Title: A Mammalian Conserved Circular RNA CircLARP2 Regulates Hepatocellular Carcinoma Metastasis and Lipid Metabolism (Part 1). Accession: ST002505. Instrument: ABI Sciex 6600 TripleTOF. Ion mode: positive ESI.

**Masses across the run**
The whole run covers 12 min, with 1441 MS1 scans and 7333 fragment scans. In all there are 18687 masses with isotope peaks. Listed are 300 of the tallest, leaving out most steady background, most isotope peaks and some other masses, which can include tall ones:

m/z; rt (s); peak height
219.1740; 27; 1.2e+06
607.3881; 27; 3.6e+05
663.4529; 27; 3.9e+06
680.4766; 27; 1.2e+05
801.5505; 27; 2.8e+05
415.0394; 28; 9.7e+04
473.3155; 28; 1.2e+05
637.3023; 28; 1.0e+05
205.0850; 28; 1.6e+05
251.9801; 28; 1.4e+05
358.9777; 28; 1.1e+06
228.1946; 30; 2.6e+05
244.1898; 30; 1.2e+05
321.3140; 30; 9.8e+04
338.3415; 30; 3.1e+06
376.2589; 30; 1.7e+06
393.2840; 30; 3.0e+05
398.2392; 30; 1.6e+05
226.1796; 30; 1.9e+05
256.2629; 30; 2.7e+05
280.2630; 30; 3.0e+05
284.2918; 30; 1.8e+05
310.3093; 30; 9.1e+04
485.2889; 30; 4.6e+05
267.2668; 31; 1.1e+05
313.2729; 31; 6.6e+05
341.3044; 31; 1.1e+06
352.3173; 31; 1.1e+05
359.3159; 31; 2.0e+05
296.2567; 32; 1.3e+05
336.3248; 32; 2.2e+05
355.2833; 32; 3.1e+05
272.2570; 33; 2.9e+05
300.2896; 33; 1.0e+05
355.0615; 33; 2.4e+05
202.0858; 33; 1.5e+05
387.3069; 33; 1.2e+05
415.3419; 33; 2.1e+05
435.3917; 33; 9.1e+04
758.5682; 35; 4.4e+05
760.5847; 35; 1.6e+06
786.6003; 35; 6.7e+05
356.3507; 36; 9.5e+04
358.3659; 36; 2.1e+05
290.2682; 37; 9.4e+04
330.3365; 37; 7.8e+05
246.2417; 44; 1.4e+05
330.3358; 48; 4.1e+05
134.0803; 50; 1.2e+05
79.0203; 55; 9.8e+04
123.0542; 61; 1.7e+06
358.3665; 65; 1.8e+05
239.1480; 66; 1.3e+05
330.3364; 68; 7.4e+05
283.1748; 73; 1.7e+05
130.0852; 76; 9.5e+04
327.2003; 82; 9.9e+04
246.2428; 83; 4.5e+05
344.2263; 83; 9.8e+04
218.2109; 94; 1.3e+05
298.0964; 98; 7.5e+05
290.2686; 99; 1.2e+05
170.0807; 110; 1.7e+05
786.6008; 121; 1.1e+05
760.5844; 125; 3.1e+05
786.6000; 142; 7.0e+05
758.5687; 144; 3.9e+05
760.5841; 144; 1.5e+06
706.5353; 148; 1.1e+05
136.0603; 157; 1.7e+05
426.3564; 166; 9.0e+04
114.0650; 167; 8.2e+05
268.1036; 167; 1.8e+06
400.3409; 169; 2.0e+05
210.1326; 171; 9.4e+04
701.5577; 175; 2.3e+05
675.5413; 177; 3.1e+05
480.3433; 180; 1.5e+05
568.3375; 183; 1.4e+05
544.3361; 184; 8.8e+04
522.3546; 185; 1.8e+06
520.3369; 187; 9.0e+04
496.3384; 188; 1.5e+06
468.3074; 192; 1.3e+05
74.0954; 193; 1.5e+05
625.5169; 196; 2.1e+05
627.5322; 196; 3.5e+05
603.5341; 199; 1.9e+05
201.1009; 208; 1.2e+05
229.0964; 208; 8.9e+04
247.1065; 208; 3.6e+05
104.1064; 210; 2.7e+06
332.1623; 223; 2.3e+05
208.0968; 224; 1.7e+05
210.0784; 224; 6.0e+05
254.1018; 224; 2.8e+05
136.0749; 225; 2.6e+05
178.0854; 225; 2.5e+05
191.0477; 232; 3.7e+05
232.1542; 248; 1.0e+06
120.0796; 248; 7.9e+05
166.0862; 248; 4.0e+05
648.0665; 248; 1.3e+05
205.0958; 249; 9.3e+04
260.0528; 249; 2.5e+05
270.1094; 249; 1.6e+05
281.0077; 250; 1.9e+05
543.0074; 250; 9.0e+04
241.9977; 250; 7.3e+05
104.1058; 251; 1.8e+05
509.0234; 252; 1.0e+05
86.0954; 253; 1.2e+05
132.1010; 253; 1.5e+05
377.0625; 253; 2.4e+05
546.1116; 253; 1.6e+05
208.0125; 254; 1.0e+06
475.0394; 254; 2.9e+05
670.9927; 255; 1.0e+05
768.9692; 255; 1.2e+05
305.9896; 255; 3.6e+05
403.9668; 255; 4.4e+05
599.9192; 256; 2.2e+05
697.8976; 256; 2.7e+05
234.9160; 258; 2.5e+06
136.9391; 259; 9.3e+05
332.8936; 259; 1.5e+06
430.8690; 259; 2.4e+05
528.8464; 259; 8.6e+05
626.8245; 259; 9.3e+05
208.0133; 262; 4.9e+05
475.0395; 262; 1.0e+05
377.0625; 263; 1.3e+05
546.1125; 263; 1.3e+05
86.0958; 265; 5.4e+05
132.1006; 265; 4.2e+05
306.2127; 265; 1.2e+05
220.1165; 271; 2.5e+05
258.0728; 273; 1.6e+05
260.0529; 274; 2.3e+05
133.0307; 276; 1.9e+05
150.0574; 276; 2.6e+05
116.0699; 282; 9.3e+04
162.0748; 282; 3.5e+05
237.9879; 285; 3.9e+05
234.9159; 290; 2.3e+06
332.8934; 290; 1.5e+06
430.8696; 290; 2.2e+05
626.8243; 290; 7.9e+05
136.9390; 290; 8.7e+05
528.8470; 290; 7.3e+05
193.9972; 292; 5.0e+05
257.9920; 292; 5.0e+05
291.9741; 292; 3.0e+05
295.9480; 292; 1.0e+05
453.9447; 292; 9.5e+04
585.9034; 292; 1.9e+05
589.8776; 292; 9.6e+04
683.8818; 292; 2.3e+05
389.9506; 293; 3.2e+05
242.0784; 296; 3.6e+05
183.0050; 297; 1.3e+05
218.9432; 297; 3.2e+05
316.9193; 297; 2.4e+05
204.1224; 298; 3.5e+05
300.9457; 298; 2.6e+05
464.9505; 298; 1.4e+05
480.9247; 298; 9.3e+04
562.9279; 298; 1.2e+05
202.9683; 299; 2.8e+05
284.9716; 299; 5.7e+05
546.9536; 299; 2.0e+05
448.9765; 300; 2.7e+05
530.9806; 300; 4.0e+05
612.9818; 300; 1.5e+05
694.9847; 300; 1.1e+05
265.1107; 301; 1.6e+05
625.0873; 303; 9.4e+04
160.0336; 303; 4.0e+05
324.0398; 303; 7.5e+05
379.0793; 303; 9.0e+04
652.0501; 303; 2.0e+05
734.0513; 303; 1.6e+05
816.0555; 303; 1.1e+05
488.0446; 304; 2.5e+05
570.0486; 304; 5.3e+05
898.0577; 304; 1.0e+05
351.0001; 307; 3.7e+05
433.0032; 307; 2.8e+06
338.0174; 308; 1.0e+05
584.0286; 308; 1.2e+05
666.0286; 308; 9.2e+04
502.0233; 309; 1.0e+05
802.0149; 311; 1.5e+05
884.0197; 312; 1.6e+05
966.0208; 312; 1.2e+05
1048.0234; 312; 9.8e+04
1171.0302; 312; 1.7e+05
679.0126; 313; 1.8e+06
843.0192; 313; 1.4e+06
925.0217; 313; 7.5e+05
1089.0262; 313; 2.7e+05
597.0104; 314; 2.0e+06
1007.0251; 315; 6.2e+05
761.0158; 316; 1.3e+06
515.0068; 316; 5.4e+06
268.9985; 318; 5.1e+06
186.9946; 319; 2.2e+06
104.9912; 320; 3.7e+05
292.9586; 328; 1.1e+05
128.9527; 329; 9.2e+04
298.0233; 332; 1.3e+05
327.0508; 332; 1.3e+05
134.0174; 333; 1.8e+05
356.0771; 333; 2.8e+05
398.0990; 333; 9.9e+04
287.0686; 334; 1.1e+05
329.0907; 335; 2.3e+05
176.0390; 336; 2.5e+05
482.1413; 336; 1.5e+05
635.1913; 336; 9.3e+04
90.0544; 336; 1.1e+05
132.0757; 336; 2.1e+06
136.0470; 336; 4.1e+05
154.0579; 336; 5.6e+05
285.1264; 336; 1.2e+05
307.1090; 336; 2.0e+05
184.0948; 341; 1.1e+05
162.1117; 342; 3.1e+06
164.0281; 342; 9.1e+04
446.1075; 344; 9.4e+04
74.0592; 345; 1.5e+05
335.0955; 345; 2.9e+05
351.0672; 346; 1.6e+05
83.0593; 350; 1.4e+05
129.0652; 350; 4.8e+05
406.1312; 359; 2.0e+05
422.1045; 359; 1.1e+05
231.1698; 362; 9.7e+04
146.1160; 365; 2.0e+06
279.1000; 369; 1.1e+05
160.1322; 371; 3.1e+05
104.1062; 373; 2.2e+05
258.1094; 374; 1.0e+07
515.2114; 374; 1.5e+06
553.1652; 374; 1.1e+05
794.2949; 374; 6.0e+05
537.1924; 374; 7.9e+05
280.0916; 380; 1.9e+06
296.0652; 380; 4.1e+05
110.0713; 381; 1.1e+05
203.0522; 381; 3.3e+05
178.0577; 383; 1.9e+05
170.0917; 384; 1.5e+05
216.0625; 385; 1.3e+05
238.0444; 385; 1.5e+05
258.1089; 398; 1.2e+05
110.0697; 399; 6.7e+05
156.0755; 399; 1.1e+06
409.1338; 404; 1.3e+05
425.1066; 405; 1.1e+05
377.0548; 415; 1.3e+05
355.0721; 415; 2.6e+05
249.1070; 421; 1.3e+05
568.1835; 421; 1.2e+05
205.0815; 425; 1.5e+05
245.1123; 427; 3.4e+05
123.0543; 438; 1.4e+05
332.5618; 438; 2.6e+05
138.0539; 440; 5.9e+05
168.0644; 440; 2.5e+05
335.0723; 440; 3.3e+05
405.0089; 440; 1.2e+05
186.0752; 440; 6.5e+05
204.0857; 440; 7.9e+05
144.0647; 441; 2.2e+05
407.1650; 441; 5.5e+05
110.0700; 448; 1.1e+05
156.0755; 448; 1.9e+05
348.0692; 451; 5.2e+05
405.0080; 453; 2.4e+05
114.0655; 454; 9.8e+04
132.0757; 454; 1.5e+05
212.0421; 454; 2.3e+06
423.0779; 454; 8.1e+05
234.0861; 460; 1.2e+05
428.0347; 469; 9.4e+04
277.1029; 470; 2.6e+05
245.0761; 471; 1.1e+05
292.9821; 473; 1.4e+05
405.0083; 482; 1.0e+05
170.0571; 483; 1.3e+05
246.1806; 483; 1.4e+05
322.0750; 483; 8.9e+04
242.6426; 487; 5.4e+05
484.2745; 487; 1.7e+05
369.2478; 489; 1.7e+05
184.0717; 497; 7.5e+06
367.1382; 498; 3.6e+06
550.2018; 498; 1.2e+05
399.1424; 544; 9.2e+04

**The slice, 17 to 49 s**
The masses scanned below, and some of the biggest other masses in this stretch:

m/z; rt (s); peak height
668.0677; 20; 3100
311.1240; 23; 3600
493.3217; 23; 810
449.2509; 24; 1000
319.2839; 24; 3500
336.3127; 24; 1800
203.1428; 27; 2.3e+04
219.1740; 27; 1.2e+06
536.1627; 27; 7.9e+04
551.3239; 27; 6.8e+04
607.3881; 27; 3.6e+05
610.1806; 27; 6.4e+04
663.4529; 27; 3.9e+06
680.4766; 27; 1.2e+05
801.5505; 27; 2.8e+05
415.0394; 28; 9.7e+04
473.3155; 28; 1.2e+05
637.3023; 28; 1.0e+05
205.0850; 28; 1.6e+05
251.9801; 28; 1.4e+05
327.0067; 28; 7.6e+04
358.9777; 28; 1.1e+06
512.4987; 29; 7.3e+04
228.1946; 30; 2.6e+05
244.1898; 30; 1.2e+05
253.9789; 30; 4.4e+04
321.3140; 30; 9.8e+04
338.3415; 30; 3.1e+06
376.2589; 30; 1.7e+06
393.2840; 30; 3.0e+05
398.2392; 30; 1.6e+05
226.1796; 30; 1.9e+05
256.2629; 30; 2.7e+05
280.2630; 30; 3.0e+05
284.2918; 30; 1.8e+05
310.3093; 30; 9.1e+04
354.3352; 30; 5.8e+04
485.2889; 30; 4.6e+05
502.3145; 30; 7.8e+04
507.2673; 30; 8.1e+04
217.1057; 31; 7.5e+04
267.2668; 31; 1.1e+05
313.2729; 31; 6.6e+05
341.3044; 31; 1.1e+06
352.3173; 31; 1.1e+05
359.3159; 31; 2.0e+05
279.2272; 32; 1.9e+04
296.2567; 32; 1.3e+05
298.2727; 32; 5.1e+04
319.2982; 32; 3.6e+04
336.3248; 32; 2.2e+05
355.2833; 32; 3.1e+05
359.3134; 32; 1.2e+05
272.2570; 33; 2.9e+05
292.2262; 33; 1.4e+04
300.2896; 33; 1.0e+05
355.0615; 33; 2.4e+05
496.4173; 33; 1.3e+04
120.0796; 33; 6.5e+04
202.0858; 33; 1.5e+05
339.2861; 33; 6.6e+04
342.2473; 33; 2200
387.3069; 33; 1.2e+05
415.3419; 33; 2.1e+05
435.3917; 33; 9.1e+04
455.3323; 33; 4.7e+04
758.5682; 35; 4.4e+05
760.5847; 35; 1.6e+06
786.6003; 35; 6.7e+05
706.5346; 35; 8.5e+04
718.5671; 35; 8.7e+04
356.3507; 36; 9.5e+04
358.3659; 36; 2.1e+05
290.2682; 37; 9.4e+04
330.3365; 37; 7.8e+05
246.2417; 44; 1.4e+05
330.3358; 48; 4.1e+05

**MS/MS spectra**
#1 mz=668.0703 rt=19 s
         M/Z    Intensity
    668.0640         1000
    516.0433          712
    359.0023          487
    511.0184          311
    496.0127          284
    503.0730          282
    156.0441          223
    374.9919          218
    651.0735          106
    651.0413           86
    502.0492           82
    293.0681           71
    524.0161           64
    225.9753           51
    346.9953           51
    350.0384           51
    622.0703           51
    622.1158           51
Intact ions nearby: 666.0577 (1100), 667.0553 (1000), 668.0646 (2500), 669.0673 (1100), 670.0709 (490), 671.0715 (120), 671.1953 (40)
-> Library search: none. Formula candidates: C26H22NO20+, score 0.10. Neutral losses: NH3 to 651.0413.

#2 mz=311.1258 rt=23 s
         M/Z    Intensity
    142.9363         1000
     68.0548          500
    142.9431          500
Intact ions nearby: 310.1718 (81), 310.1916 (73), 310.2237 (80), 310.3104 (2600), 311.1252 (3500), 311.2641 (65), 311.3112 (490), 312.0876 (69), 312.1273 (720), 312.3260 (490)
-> Ion formula probably C19H19O4+. May be an in-source fragment. Much of the strong signal is not assigned to this ion.

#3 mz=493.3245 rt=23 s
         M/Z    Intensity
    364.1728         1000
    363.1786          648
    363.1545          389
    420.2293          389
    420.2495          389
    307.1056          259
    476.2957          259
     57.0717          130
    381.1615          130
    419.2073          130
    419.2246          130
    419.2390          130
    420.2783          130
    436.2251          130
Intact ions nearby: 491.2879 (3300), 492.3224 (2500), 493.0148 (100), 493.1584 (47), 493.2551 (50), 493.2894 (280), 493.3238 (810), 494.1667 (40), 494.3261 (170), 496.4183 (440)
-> Ion formula probably C28H47NO4P+. The selected precursor is its M+1 isotope peak.

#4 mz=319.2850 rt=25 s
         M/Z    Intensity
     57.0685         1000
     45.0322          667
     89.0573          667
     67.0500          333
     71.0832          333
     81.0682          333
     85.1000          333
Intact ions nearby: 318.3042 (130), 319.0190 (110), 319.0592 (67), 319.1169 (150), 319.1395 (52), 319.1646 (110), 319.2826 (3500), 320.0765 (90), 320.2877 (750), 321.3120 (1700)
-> Likely Triethylene Glycol Monododecyl Ether, CCCCCCCCCCCCOCCOCCOCCO or a close isomer (C18H38O4, [M+H]+). (p = 0.79). Class: Organooxygen compounds.
Peak assignments: 85.1000: C6H13+; 57.0685: C4H9+; 45.0322: C2H5O+

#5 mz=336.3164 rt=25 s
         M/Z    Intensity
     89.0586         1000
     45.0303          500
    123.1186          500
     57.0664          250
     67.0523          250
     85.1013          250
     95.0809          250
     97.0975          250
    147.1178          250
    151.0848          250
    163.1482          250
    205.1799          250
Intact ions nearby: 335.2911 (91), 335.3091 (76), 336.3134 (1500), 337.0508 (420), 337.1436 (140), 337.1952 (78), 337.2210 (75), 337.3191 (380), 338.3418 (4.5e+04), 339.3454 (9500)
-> Comes out with scan 4, and the two masses fit one molecule, C18H38O4, as [M+H]+ there and [M+NH4]+ here. From this scan alone: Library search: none. No confident formula. By mass alone: 89.0586 C4H9O2+, 85.1013 C6H13+. Commonly read as 89.0586 (polyethylene glycol unit), though other structures fit.

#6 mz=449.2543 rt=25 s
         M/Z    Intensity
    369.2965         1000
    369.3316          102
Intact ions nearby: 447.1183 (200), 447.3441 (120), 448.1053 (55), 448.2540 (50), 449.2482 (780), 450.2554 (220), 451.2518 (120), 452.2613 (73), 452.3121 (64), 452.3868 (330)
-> Ion formula probably C20H42NaO7S+. (p = 0.51).
Peak assignments: 369.2965: C20H42NaO4+
Candidates for C20H42O7S [M+Na]+, with the chance of each: 2-[2-(2-tetradecoxyethoxy)ethoxy]ethyl hydrogen sulfate, CCCCCCCCCCCCCCOCCOCCOCCOS(=O)(=O)O 22%; not listed 78%

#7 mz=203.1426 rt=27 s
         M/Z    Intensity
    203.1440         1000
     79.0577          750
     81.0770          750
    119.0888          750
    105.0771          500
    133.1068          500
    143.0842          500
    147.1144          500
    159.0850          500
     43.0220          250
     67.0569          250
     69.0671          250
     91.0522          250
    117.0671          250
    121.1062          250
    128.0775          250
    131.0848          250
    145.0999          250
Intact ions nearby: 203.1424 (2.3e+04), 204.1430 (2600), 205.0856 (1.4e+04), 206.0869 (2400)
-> Composition C14H19O+; not identified further. May be an in-source fragment. Much of the strong signal is not assigned to this ion.

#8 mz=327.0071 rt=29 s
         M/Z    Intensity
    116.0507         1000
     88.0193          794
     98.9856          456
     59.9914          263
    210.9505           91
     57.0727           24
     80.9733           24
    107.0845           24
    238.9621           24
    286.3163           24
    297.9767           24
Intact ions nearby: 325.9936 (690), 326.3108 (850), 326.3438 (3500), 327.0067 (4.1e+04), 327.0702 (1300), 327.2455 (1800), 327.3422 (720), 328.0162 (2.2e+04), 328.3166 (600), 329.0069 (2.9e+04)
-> Ion formula probably C9H19Cl3O4P+. This spectrum alone may not be enough to confirm it. Much of the strong signal is not assigned to this ion.

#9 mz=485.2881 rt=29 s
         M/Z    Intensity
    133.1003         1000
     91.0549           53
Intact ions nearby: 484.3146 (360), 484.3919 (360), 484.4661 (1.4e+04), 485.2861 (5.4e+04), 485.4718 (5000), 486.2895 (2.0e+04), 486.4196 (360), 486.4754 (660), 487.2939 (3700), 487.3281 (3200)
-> Level 3: C29H40O6 | [M+H]+ | CCCc1ccc(C2OC(C(O)CO)C3OC(c4ccc(CCC)cc4)OC(CCC)C3O2)cc1 or isomer. Compound class: Benzene and substituted derivatives.
Peak assignments: 133.1003: C10H13+; 91.0549: C7H7+

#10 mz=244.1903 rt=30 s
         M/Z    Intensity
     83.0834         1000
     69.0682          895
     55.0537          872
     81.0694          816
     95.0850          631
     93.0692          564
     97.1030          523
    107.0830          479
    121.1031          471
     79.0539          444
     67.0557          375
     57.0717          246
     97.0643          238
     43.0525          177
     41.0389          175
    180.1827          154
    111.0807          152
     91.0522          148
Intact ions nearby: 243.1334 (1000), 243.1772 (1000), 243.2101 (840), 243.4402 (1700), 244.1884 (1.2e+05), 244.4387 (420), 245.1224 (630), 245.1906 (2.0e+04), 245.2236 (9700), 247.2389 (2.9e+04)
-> Composition C13H26NO3+; not identified further. Another ion of the same compound would help confirm this. Much of the strong signal is not assigned to this ion.

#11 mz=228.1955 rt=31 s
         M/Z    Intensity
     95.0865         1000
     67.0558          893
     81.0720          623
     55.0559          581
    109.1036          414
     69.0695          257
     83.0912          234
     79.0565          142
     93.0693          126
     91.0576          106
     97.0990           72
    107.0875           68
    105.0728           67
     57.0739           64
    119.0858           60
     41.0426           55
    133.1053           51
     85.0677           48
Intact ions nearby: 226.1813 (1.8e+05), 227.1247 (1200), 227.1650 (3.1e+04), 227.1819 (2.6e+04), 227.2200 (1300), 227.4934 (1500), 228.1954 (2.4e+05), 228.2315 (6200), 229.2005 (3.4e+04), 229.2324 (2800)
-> Ion formula probably C13H26NO2+. This spectrum alone may not be enough to confirm it. Much of the strong signal is not assigned to this ion.

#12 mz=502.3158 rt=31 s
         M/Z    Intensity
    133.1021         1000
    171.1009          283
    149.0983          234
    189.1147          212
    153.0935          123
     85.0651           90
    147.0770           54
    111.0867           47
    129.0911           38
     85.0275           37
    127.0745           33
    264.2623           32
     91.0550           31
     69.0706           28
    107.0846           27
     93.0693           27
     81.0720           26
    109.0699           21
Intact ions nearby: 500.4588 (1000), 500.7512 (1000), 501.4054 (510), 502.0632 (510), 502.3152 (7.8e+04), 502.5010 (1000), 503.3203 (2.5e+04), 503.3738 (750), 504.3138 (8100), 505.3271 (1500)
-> Appears at about the same time as scan 9, and the two masses fit one molecule, C29H40O6, as [M+H]+ there and [M+NH4]+ here. The ion is then C29H44NO6+.
Peak assignments: 171.1009: C9H15O3+; 133.1021: C10H13+; 85.0651: C5H9O+

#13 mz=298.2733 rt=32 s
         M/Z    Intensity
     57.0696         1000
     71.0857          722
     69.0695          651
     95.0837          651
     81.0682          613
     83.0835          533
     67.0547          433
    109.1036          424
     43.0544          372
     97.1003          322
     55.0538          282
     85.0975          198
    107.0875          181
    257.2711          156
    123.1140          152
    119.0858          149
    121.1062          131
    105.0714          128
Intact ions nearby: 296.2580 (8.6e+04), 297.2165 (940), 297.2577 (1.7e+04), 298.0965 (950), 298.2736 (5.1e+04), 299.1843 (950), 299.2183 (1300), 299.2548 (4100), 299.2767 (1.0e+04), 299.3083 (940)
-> Composition C18H36NO2+; not identified further. (p = 1.00).
Peak assignments: 119.0858: C9H11+; 97.1003: C7H13+; 71.0857: C5H11+; 69.0695: C5H9+; 67.0547: C5H7+; 57.0696: C4H9+; 55.0538: C4H7+; 43.0544: C3H7+

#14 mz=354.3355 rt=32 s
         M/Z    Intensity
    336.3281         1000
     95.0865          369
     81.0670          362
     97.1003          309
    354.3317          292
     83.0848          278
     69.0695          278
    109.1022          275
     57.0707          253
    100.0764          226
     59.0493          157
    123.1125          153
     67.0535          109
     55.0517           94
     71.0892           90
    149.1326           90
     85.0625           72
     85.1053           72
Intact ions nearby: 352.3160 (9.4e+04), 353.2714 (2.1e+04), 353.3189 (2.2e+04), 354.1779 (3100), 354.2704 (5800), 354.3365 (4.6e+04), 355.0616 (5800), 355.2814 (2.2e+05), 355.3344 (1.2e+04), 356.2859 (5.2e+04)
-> Composition C22H44NO2+; not identified further. Another ion of the same compound would help confirm this. (p = 0.95).
Peak assignments: 336.3281: C22H42NO+; 149.1326: C11H17+; 109.1022: C8H13+; 100.0764: C5H10NO+; 97.1003: C7H13+; 95.0865: C7H11+; 83.0848: C6H11+; 69.0695: C5H9+; 67.0535: C5H7+; 59.0493: C3H7O+; 57.0707: C4H9+

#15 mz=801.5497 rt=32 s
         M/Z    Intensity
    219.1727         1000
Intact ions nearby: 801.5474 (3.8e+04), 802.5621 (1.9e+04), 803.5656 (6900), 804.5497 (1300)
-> [M+NH4]+ of C48H69N3O6; a weak lead is Irganox 3114, CC(C)(C)c1cc(Cn2c(=O)n(Cc3cc(C(C)(C)C)c(O)c(C(C)(C)C)c3)c(=O)n(Cc3cc(C(C)(C)C)c(O)c(C(C)(C)C)c3)c2=O)cc(C(C)(C)C)c1O or something close to it. (p = 0.51).
Candidates for C48H69N3O6 [M+NH4]+, with the chance of each: Irganox 3114, CC(C)(C)c1cc(Cn2c(=O)n(Cc3cc(C(C)(C)C)c(O)c(C(C)(C)C)c3)c(=O)n(Cc3cc(C(C)(C)C)c(O)c(C(C)(C)C)c3)c2=O)cc(C(C)(C)C)c1O 44%; not listed 56%

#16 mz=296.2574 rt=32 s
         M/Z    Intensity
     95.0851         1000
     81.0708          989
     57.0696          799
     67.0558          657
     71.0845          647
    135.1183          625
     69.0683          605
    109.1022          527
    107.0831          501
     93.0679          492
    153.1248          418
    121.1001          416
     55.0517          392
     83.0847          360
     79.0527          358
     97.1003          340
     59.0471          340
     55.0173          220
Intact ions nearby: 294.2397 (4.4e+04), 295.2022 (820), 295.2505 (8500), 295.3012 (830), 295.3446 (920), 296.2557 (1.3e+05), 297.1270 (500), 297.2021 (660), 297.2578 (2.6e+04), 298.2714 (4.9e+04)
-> Composition C18H34NO2+; not identified further. (p = 1.00).
Peak assignments: 121.1001: C9H13+; 109.1022: C8H13+; 97.1003: C7H13+; 95.0851: C7H11+; 83.0847: C6H11+; 81.0708: C6H9+; 79.0527: C6H7+; 71.0845: C5H11+; 57.0696: C4H9+; 55.0173: C3H3O+

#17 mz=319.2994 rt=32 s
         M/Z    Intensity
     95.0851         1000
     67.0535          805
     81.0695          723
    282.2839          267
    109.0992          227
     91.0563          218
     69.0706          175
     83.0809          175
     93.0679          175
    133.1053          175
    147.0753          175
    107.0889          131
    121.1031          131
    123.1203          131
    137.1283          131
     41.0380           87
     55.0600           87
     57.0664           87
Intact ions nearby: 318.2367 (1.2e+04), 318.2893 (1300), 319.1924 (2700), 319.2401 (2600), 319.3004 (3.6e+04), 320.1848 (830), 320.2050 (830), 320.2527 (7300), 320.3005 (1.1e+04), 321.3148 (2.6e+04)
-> Composition C22H39O+; not identified further. Another ion of the same compound would help confirm this. (p = 0.94).
Peak assignments: 95.0851: C7H11+; 81.0695: C6H9+; 69.0706: C5H9+; 67.0535: C5H7+; 41.0380: C3H5+

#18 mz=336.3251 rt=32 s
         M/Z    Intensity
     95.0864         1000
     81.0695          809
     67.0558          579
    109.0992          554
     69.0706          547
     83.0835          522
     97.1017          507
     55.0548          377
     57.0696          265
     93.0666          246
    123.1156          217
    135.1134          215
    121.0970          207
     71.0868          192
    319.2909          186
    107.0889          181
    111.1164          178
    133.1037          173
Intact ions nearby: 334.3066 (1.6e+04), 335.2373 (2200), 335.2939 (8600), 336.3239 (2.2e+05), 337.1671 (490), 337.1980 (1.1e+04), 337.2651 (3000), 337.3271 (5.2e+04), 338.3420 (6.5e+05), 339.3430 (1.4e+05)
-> Tentatively the lipid FA 22:2 amide (C22H41NO, [M+H]+). (p = 0.60).
Peak assignments: 123.1156: C9H15+; 111.1164: C8H15+; 97.1017: C7H13+; 95.0864: C7H11+; 81.0695: C6H9+; 71.0868: C5H11+; 69.0706: C5H9+; 57.0696: C4H9+; 55.0548: C4H7+

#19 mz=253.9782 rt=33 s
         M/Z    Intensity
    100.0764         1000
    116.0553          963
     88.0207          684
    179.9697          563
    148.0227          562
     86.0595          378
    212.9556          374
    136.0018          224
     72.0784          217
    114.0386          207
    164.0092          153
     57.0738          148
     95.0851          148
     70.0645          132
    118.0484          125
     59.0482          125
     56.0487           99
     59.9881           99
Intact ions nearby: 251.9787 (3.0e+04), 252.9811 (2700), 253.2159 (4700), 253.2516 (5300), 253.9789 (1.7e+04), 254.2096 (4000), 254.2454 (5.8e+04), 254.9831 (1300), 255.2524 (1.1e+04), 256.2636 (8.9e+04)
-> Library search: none. No confident formula. The spectrum may be mixed.

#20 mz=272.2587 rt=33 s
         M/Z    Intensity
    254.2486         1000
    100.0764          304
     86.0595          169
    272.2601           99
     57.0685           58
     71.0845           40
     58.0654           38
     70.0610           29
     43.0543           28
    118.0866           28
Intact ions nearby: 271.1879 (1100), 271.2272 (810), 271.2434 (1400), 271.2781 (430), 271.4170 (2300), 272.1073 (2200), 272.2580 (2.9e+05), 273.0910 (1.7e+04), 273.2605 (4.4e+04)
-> C16H34NO2+; most likely C16H33NO2 as [M+H]+. No structure assigned. (p = 0.80).
Peak assignments: 272.2601: C16H34NO2+ (precursor); 254.2486: C16H32NO+; 100.0764: C5H10NO+; 86.0595: C4H8NO+; 71.0845: C5H11+; 57.0685: C4H9+
Candidates for C16H33NO2 [M+H]+, with the chance of each: CCCCCCCCCCCCN1CCOC(O)C1 (in silico) 11%; not listed 89%

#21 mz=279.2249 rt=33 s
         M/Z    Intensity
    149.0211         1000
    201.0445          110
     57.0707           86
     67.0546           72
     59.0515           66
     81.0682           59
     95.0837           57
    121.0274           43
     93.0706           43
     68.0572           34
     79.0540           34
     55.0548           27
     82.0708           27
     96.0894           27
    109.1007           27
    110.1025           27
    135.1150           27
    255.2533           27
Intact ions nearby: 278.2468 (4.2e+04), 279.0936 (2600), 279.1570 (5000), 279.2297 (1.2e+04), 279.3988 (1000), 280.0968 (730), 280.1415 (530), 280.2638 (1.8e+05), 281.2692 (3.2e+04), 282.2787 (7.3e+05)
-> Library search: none. No confident formula. By mass alone: 67.0546 C5H7+, 57.0707 C4H9+.

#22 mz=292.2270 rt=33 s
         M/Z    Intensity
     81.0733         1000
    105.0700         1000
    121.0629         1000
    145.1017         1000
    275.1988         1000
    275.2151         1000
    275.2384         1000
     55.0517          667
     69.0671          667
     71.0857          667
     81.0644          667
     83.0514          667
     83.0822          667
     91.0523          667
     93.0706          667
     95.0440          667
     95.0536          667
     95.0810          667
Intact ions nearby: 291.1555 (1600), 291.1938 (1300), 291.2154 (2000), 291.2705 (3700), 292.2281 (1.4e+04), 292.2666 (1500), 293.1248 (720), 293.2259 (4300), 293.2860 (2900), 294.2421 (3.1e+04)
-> Ion formula probably C18H30NO2+. Much of the strong signal is not assigned to this ion.

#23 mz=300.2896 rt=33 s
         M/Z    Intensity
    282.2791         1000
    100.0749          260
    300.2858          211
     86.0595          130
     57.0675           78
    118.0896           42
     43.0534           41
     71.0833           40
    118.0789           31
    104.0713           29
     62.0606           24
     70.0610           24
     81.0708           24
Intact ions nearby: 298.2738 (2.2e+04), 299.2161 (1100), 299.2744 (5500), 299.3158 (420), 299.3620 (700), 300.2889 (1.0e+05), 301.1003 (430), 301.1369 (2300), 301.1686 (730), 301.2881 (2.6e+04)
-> Tentatively the lipid SPB 18:1;O2 (C18H37NO2, [M+H]+). (p = 0.56).
Peak assignments: 300.2858: C18H38NO2+ (precursor); 282.2791: C18H36NO+; 100.0749: C5H10NO+; 86.0595: C4H8NO+; 43.0534: C3H7+

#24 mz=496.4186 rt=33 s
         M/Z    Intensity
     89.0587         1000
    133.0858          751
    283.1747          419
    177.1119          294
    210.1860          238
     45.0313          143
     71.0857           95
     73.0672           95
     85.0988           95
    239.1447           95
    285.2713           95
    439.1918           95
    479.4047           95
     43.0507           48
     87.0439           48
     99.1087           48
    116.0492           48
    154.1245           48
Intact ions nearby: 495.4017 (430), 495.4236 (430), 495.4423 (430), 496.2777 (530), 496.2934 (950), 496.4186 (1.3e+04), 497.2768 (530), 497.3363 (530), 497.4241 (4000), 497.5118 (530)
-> Composition C26H58NO7+; not identified further. (p = 0.92).
Peak assignments: 283.1747: C12H27O7+; 210.1860: C13H24NO+; 87.0439: C4H7O2+; 71.0857: C5H11+

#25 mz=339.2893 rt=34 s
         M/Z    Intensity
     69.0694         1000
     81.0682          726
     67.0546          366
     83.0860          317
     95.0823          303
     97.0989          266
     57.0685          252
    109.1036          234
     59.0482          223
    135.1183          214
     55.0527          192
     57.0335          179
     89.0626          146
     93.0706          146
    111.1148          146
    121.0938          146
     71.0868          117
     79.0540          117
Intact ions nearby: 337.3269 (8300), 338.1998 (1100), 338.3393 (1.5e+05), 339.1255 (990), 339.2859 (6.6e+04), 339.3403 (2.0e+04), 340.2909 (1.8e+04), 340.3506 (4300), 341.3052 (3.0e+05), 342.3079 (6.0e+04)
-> C21H39O3+; most likely C21H40O4 as [M+H-H2O]+. No structure assigned. (p = 0.92). Class: Glycerolipids.
Peak assignments: 93.0706: C7H9+; 83.0860: C6H11+; 79.0540: C6H7+; 71.0868: C5H11+; 69.0694: C5H9+; 67.0546: C5H7+; 59.0482: C3H7O+; 57.0685: C4H9+; 57.0335: C3H5O+

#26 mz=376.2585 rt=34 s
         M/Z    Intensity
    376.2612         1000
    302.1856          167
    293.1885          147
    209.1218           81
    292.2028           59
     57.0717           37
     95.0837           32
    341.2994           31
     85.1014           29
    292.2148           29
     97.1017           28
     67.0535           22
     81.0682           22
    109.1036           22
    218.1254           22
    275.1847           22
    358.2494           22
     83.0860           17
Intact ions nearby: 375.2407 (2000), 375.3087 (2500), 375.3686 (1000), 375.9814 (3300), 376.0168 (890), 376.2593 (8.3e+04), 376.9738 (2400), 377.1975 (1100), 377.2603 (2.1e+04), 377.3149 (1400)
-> [M+H]+ of C21H33N3O3; best candidate, uncertain: CC(C)(C)C(=O)Nc1cc(NC(=O)C(C)(C)C)cc(NC(=O)C(C)(C)C)c1.

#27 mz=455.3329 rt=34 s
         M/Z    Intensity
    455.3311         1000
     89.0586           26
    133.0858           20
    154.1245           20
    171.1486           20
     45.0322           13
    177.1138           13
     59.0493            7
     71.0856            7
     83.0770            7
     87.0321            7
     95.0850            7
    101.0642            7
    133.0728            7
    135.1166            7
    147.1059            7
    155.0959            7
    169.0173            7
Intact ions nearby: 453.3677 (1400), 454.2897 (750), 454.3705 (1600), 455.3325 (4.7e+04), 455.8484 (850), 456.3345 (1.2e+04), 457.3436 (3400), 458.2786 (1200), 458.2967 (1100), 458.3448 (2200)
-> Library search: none. No confident formula. By mass alone: 135.1166 C10H15+, 89.0586 C4H9O2+, 71.0856 C5H11+, 59.0493 C3H7O+, 45.0322 C2H5O+. Commonly read as 89.0586 (polyethylene glycol unit), though other structures fit.

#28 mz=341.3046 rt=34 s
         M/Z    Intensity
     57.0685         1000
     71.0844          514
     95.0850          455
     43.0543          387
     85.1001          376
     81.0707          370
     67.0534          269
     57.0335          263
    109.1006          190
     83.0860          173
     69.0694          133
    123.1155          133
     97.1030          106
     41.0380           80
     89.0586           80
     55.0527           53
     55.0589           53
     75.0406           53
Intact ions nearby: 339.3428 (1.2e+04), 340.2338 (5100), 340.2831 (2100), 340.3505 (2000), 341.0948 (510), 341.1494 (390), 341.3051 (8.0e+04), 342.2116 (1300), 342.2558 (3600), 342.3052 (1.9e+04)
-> Tentatively the lipid MG 18:0 (C21H42O4, [M+H-H2O]+). (p = 0.55).
Peak assignments: 123.1155: C9H15+; 109.1006: C8H13+; 95.0850: C7H11+; 85.1001: C6H13+; 83.0860: C6H11+; 81.0707: C6H9+; 71.0844: C5H11+; 69.0694: C5H9+; 67.0534: C5H7+; 57.0685: C4H9+; 57.0335: C3H5O+; 43.0543: C3H7+; 41.0380: C3H5+

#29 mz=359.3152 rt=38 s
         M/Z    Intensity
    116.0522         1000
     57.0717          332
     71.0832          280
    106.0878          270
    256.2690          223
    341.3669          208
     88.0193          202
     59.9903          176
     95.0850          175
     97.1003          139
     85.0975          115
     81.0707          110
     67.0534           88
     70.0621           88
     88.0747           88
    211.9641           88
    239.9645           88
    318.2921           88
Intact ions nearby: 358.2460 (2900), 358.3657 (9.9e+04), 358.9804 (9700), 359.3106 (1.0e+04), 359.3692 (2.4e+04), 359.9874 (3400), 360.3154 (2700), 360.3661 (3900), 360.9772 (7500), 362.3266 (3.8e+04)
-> Appears at about the same time as scan 28, and the two masses fit one molecule, C21H42O4, as [M+H-H2O]+ there and [M+H]+ here. That would make the ion C21H43O4+.

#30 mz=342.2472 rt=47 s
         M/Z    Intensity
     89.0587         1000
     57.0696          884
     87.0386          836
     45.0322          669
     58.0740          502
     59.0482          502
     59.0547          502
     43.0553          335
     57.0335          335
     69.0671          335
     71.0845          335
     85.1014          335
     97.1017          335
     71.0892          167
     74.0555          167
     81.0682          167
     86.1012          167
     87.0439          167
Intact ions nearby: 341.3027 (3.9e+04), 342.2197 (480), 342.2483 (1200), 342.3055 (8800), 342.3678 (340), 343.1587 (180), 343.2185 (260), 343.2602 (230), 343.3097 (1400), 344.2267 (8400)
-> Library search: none. No confident formula. By mass alone: 97.1017 C7H13+, 89.0587 C4H9O2+, 87.0439 C4H7O2+, 85.1014 C6H13+, 71.0845 C5H11+, 59.0482 C3H7O+, 57.0696 C4H9+, 57.0335 C3H5O+, 45.0322 C2H5O+, 43.0553 C3H7+. Commonly read as 89.0587 (polyethylene glycol unit), though other structures fit. The spectrum may be mixed.

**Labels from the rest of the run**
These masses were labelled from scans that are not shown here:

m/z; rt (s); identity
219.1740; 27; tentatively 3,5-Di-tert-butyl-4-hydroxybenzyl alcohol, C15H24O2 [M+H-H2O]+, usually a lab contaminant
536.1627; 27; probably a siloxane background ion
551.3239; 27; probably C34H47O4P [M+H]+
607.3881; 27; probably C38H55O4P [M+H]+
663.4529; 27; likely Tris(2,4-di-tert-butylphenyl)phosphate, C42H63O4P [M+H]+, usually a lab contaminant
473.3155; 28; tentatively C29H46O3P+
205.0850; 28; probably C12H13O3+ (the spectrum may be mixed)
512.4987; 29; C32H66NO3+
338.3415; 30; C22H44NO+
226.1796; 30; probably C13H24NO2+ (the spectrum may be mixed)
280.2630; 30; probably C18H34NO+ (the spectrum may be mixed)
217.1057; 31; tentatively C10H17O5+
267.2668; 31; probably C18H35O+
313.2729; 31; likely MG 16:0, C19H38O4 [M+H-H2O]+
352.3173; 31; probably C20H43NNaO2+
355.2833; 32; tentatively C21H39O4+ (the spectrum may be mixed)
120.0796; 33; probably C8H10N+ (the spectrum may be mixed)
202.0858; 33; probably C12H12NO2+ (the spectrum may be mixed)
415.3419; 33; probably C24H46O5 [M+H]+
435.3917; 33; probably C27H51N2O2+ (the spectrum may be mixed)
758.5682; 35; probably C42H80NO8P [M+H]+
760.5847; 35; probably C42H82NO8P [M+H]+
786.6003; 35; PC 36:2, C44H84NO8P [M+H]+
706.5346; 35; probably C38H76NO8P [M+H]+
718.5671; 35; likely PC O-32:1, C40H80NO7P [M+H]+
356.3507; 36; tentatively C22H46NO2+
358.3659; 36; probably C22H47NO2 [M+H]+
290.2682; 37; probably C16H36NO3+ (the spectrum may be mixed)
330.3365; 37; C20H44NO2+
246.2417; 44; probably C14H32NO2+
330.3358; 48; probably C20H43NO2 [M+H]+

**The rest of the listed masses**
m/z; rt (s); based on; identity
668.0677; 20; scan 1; not assigned
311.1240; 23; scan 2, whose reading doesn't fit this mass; not assigned
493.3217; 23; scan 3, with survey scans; probably an isotope peak of 492.3216
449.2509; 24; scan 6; tentatively C20H42NaO7S+
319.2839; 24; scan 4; likely Triethylene Glycol Monododecyl Ether or an isomer, C18H38O4 [M+H]+, usually a lab contaminant
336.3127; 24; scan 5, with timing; probably [M+NH4]+ of the molecule that gives 319.2839 (likely Triethylene Glycol Monododecyl Ether or an isomer), usually a lab contaminant
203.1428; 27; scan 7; probably C14H19O+ (the spectrum may be mixed)
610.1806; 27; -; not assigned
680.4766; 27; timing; probably [M+NH4]+ of the molecule that gives 663.4529 (likely Tris(2,4-di-tert-butylphenyl)phosphate), usually a lab contaminant
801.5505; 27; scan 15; tentatively Irganox 3114 or an isomer, C48H69N3O6 [M+NH4]+, usually a lab contaminant
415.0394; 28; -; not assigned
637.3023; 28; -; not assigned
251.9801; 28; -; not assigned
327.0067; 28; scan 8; tentatively C9H19Cl3O4P+ (the spectrum may be mixed)
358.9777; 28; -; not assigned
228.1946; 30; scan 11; tentatively C13H26NO2+ (the spectrum may be mixed)
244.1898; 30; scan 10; probably C13H26NO3+ (the spectrum may be mixed)
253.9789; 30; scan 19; not assigned
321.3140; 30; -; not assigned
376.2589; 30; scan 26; tentatively CC(C)(C)C(=O)Nc1cc(NC(=O)C(C)(C)C)cc(NC(=O)C(C)(C)C)c1, C21H33N3O3 [M+H]+, usually a lab contaminant
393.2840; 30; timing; probably [M+NH4]+ of the molecule that gives 376.2589 (C21H33N3O3), usually a lab contaminant
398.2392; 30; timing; probably [M+Na]+ of the molecule that gives 376.2589 (C21H33N3O3), usually a lab contaminant
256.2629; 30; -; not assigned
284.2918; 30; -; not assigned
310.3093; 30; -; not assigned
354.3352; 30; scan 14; probably C22H44NO2+
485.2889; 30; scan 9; tentatively CCCc1ccc(C2OC(C(O)CO)C3OC(c4ccc(CCC)cc4)OC(CCC)C3O2)cc1 or an isomer, C29H40O6 [M+H]+
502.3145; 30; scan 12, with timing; probably [M+NH4]+ of the molecule that gives 485.2889 (C29H40O6)
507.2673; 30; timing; probably [M+Na]+ of the molecule that gives 485.2889 (C29H40O6)
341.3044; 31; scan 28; tentatively MG 18:0, C21H42O4 [M+H-H2O]+
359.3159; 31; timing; probably [M+H]+ of the molecule that gives 341.3044 (tentatively MG 18:0)
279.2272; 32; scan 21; not assigned
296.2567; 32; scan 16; C18H34NO2+
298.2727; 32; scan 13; C18H36NO2+
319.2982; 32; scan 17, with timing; probably [M+H-NH3]+ of the molecule that gives 336.3248 (tentatively FA 22:2 amide), usually a lab contaminant
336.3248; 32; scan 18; tentatively FA 22:2 amide, C22H41NO [M+H]+, usually a lab contaminant
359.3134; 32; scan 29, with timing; probably [M+H]+ of the molecule that gives 341.3044 (tentatively MG 18:0)
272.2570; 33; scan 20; probably C16H33NO2 [M+H]+
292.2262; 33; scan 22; tentatively C18H30NO2+ (the spectrum may be mixed)
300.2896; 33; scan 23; tentatively SPB 18:1;O2, C18H37NO2 [M+H]+
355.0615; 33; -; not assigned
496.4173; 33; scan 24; C26H58NO7+, in a PEG-type series, so probably a contaminant
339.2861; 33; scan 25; probably C21H40O4 [M+H-H2O]+
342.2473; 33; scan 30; not assigned
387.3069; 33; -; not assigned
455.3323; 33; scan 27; not assigned

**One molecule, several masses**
- At 24 s, 2 masses probably come from one molecule, likely Triethylene Glycol Monododecyl Ether or an isomer (C18H38O4), usually a lab contaminant: 319.2839 [M+H]+ and 336.3127 [M+NH4]+.
- At 27 s, 2 masses probably come from one molecule, likely Tris(2,4-di-tert-butylphenyl)phosphate (C42H63O4P), usually a lab contaminant: 663.4529 [M+H]+ and 680.4766 [M+NH4]+.
- At 30 s, 3 masses probably come from one molecule, tentatively CC(C)(C)C(=O)Nc1cc(NC(=O)C(C)(C)C)cc(NC(=O)C(C)(C)C)c1 (C21H33N3O3), usually a lab contaminant: 376.2589 [M+H]+, 398.2392 [M+Na]+ and 393.2840 [M+NH4]+.
- At 30 s, 3 masses probably come from one molecule, tentatively CCCc1ccc(C2OC(C(O)CO)C3OC(c4ccc(CCC)cc4)OC(CCC)C3O2)cc1 or an isomer (C29H40O6): 485.2889 [M+H]+, 507.2673 [M+Na]+ and 502.3145 [M+NH4]+.
- At 31 s, 3 masses probably come from one molecule, tentatively MG 18:0 (C21H42O4): 341.3044 [M+H-H2O]+, 359.3134 [M+H]+ and 359.3159 [M+H]+.
- At 32 s, 2 masses probably come from one molecule, tentatively FA 22:2 amide (C22H41NO), usually a lab contaminant: 336.3248 [M+H]+ and 319.2982 [M+H-NH3]+.